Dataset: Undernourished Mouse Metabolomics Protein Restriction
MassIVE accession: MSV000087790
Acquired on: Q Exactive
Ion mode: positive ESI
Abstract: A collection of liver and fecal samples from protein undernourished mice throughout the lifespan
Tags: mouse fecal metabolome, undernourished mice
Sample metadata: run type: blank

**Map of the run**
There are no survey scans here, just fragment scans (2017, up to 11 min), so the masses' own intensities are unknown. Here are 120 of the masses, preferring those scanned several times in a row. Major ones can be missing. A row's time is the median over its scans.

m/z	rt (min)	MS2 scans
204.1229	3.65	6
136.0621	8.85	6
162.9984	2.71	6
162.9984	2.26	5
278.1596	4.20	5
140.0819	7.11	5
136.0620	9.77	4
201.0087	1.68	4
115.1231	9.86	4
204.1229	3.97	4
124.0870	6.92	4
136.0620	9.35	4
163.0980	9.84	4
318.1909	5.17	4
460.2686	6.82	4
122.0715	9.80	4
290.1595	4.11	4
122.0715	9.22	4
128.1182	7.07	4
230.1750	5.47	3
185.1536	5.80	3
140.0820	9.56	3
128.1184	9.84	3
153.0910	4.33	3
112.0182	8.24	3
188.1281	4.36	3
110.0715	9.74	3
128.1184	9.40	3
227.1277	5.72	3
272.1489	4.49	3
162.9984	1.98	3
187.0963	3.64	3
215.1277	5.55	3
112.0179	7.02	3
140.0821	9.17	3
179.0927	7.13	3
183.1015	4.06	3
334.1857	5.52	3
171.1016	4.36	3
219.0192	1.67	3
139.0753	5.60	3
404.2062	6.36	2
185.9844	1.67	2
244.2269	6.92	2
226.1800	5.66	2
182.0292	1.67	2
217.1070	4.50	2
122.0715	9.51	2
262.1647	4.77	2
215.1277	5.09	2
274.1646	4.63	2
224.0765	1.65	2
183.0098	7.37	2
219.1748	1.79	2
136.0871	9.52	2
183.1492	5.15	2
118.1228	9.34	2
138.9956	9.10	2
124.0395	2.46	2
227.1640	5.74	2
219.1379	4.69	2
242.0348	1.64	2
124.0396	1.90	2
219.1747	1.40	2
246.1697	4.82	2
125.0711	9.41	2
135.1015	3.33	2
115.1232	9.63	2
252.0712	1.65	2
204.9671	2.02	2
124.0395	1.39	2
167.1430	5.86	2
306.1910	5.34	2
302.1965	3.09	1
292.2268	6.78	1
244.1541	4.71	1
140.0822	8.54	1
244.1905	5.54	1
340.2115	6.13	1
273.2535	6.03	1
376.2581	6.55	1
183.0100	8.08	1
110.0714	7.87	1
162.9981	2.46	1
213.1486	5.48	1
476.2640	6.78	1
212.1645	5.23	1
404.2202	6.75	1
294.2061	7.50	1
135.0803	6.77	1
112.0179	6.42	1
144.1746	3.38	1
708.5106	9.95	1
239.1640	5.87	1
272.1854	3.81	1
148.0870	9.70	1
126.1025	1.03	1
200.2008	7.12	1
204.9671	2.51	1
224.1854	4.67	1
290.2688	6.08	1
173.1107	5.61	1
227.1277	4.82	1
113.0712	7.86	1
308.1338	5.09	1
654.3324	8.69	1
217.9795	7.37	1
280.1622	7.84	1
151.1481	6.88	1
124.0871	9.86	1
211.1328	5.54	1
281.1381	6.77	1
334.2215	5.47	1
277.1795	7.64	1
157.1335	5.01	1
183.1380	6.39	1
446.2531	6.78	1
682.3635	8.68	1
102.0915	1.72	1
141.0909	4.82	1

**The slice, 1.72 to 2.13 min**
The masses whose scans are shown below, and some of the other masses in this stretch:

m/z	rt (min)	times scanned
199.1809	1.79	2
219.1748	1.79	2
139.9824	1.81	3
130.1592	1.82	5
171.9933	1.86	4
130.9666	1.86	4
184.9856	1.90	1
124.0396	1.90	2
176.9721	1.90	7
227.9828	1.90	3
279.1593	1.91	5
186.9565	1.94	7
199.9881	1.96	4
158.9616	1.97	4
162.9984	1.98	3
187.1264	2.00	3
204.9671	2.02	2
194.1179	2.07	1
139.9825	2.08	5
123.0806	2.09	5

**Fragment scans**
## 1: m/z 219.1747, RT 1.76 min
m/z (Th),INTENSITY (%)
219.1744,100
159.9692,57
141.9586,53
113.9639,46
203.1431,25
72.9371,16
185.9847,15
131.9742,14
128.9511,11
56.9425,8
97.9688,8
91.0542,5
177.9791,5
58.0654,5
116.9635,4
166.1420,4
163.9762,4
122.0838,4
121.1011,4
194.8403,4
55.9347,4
Composition C15H23O+; not identified further. A better scan would help confirm this. Much of the strong signal is not assigned to this ion.

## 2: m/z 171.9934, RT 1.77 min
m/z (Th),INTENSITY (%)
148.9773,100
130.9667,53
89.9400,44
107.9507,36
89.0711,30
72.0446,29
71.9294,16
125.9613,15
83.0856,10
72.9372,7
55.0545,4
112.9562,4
Reads as inorganic or metal-containing ion. Confidence 0.80.

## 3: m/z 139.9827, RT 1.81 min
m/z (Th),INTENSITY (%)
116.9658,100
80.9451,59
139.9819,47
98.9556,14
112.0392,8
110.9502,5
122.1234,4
Reads as inorganic or metal-containing ion. Confidence 0.80.

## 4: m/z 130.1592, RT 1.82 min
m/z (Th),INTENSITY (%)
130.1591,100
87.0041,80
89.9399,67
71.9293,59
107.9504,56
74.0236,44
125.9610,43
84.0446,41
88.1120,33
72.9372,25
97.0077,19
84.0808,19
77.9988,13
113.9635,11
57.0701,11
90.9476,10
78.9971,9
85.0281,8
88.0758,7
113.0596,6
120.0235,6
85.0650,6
Composition C8H20N+; not identified further. Much of the strong signal is not assigned to this ion.

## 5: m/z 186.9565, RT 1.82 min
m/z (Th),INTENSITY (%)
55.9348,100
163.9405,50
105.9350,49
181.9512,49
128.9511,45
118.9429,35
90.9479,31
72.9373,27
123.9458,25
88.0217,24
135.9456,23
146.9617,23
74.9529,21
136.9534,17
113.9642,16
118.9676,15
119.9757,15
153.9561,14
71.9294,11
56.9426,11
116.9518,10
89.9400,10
Reads as inorganic or metal-containing ion. Confidence 0.80.

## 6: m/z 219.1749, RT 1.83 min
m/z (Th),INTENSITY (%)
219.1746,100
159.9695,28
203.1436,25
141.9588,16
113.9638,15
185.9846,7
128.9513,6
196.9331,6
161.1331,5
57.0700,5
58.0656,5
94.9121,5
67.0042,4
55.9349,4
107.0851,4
Composition C15H23O+; not identified further. A better scan would help confirm this.

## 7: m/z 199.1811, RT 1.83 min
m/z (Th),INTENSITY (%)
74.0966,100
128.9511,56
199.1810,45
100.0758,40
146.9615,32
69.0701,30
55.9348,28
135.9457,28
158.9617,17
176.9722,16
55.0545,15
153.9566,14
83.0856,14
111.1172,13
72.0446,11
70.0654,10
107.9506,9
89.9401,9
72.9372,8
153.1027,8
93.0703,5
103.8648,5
Likely formula C11H22N2O ([M+H]+, ion C11H23N2O+). Confidence 0.89.
Peaks:
  m/z 199.1810 C11H23N2O+ precursor
  m/z 111.1172 C8H15+ (C3H8N2O lost)
  m/z 100.0758 C5H10NO+ (C6H13N lost)
  m/z 93.0703 C7H9+
  m/z 83.0856 C6H11+
  m/z 74.0966 C4H12N+
  m/z 72.0446 C3H6NO+
  m/z 70.0654 C4H8N+
  m/z 69.0701 C5H9+
  m/z 55.0545 C4H7+
Possible structures for C11H22N2O [M+H]+ (probability):
  3-cyclohexyl-1,1-diethylurea, CCN(CC)C(=O)NC1CCCCC1 0.45
  other 0.55

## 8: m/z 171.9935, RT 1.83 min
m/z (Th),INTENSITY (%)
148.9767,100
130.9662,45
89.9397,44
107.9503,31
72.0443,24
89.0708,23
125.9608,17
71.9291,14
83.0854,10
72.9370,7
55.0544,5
Reads as inorganic or metal-containing ion. Confidence 0.80.

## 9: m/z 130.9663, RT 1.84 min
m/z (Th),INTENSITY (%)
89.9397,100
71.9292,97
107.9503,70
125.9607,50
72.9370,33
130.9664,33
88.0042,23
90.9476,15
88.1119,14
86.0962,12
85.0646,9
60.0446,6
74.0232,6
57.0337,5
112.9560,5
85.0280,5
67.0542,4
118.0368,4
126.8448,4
Reads as inorganic or metal-containing ion. Confidence 0.80.

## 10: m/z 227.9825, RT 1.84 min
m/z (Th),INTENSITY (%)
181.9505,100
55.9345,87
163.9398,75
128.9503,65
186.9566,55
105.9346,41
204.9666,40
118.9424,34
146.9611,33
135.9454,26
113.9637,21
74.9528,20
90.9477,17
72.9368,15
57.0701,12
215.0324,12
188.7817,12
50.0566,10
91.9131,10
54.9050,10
Reads as inorganic or metal-containing ion. Confidence 0.80.

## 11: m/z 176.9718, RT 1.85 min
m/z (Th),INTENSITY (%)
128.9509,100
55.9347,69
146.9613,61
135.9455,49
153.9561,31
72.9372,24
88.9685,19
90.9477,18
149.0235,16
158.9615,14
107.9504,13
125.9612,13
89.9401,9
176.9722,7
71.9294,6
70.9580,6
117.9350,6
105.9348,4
Reads as inorganic or metal-containing ion. Confidence 0.80.

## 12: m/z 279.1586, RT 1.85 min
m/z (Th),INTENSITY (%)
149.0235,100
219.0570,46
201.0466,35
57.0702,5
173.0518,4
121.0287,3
[M+H]+ of C16H22O4; a weak lead is Dibutyl phthalate, CCCCOC(=O)c1ccccc1C(=O)OCCCC or something close to it. A better scan would help confirm this. Confidence 0.51.
Peaks:
  m/z 149.0235 C8H5O3+
  m/z 57.0702 C4H9+

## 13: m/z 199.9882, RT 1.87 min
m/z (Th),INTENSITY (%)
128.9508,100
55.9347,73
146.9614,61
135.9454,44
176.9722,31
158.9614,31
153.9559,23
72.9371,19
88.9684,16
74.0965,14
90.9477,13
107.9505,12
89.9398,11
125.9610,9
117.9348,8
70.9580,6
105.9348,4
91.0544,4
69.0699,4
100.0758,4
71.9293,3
Reads as inorganic or metal-containing ion. Confidence 0.80.

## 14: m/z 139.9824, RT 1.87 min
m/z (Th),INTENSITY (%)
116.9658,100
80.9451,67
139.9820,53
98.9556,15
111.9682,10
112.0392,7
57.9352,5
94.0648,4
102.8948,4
Reads as inorganic or metal-containing ion. Confidence 0.80.

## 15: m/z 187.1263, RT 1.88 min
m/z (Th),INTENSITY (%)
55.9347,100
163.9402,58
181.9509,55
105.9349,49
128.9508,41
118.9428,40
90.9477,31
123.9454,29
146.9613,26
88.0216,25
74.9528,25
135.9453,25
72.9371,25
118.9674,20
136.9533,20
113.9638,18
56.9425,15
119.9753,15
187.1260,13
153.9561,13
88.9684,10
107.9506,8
Reads as inorganic or metal-containing ion. A better scan would help confirm this. Confidence 0.78.

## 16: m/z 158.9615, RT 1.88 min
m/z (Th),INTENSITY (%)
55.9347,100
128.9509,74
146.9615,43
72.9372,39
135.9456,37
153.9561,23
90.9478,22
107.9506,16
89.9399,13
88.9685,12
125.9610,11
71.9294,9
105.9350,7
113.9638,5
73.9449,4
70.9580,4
Reads as salt cluster ion. Confidence 0.80.

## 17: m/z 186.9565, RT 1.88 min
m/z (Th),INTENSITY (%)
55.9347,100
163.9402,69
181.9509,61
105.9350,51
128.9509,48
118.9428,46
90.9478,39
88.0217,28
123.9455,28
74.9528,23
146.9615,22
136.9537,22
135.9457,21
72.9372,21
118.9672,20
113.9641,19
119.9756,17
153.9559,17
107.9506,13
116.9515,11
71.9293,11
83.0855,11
Reads as inorganic or metal-containing ion. Confidence 0.80.

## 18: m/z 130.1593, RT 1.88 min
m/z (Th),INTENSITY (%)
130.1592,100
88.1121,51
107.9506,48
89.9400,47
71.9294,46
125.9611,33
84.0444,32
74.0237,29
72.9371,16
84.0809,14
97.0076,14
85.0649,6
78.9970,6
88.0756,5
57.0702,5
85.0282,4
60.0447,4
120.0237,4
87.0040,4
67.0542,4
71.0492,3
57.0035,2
Composition C8H20N+; not identified further. Much of the strong signal is not assigned to this ion.

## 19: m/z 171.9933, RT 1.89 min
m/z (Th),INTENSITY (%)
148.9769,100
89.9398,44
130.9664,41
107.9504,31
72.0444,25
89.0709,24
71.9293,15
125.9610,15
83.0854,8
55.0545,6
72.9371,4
Reads as inorganic or metal-containing ion. Confidence 0.80.

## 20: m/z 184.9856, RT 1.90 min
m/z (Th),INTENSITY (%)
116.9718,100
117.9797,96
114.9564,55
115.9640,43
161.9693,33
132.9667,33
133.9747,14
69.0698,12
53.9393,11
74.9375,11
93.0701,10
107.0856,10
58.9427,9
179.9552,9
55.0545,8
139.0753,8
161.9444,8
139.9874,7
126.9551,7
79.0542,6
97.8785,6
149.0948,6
Reads as inorganic or metal-containing ion. Confidence 0.80.

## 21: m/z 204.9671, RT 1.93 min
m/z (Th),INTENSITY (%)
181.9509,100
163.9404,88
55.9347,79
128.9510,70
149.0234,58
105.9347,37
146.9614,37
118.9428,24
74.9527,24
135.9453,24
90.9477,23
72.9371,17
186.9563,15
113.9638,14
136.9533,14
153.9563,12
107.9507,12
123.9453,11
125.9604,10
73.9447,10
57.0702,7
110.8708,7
Reads as inorganic or metal-containing ion. Confidence 0.80.

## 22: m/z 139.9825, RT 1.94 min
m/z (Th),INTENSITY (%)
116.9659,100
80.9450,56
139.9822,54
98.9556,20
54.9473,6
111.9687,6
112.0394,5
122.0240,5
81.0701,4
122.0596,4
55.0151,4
Reads as inorganic or metal-containing ion. Confidence 0.80.

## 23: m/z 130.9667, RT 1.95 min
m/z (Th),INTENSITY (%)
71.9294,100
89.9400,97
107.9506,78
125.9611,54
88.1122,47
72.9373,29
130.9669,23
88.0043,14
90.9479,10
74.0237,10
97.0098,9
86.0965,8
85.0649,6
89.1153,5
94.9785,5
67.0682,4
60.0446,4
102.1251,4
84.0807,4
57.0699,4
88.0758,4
Reads as inorganic or metal-containing ion. Confidence 0.80.

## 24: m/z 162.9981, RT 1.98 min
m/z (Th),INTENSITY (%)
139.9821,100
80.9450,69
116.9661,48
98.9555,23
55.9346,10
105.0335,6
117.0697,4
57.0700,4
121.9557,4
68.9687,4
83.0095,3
Reads as inorganic or metal-containing ion. Confidence 0.80.

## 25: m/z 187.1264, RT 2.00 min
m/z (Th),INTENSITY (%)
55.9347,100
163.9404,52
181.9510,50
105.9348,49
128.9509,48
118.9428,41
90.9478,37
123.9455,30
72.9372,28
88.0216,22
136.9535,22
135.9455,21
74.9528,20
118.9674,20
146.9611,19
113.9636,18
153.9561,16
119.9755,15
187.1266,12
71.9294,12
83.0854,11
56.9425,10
Reads as inorganic or metal-containing ion. A better scan would help confirm this. Confidence 0.78.

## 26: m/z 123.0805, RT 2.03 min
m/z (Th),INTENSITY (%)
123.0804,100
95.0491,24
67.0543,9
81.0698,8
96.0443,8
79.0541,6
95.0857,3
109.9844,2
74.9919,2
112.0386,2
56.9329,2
Likely formula C8H10O ([M+H]+, ion C8H11O+). Confidence 0.82.
Peaks:
  m/z 123.0804 C8H11O+ precursor
  m/z 95.0857 C7H11+ (CO lost)
  m/z 95.0491 C6H7O+ (C2H4 lost)
  m/z 81.0698 C6H9+ (C2H2O lost)
  m/z 79.0541 C6H7+ (C2H4O lost)
  m/z 67.0543 C5H7+ (C3H4O lost)
Possible structures for C8H10O [M+H]+ (probability):
  4-Ethylphenol, CCc1ccc(O)cc1 0.06
  2-Phenylethanol, OCCc1ccccc1 0.03
  2-Ethylphenol, CCc1ccccc1O 0.03
  other 0.88

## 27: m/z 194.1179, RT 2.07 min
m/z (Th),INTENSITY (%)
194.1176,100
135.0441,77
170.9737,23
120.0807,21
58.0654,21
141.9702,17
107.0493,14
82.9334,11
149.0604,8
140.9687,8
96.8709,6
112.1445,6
Likely formula C11H15NO2 ([M+H]+, ion C11H16NO2+). Confidence 0.97.
Peaks:
  m/z 194.1176 C11H16NO2+ precursor
  m/z 149.0604 C9H9O2+ (C2H7N lost)
  m/z 135.0441 C8H7O2+ (C3H9N lost)
  m/z 120.0807 C8H10N+ (C3H6O2 lost)
  m/z 107.0493 C7H7O+ (C4H9NO lost)
  m/z 58.0654 C3H8N+

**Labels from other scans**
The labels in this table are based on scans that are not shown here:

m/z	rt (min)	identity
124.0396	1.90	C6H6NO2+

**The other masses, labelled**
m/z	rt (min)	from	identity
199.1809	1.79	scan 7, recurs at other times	probably C11H22N2O [M+H]+ (perhaps background, or a peak's tail)
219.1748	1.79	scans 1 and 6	probably C15H23O+ (the spectrum may be mixed)
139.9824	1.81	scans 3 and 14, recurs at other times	probably an inorganic or metal-containing ion (perhaps background, or a peak's tail)
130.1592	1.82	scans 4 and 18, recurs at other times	probably C8H20N+ (the spectrum may be mixed) (perhaps background, or a peak's tail)
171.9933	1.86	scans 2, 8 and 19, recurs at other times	probably an inorganic or metal-containing ion (perhaps background, or a peak's tail)
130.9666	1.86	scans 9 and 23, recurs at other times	probably an inorganic or metal-containing ion (perhaps background, or a peak's tail)
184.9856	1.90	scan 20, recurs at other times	probably an inorganic or metal-containing ion (perhaps background, or a peak's tail)
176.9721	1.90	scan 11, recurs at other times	probably an inorganic or metal-containing ion (perhaps background, or a peak's tail)
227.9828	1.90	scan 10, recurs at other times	probably an inorganic or metal-containing ion (perhaps background, or a peak's tail)
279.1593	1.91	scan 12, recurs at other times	tentatively Dibutyl phthalate or an isomer, C16H22O4 [M+H]+, usually a lab contaminant (perhaps background, or a peak's tail)
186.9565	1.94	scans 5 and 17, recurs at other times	probably an inorganic or metal-containing ion (perhaps background, or a peak's tail)
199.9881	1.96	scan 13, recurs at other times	probably an inorganic or metal-containing ion (perhaps background, or a peak's tail)
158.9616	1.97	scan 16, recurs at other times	probably a salt cluster ion (perhaps background, or a peak's tail)
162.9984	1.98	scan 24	probably an inorganic or metal-containing ion
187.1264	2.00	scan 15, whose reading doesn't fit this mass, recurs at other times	unknown (perhaps background, or a peak's tail)
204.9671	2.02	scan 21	probably an inorganic or metal-containing ion
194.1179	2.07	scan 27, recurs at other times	probably C11H15NO2 [M+H]+ (perhaps background, or a peak's tail)
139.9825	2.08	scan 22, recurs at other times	probably an inorganic or metal-containing ion (perhaps background, or a peak's tail)
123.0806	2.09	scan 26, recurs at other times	probably C8H10O [M+H]+ (perhaps background, or a peak's tail)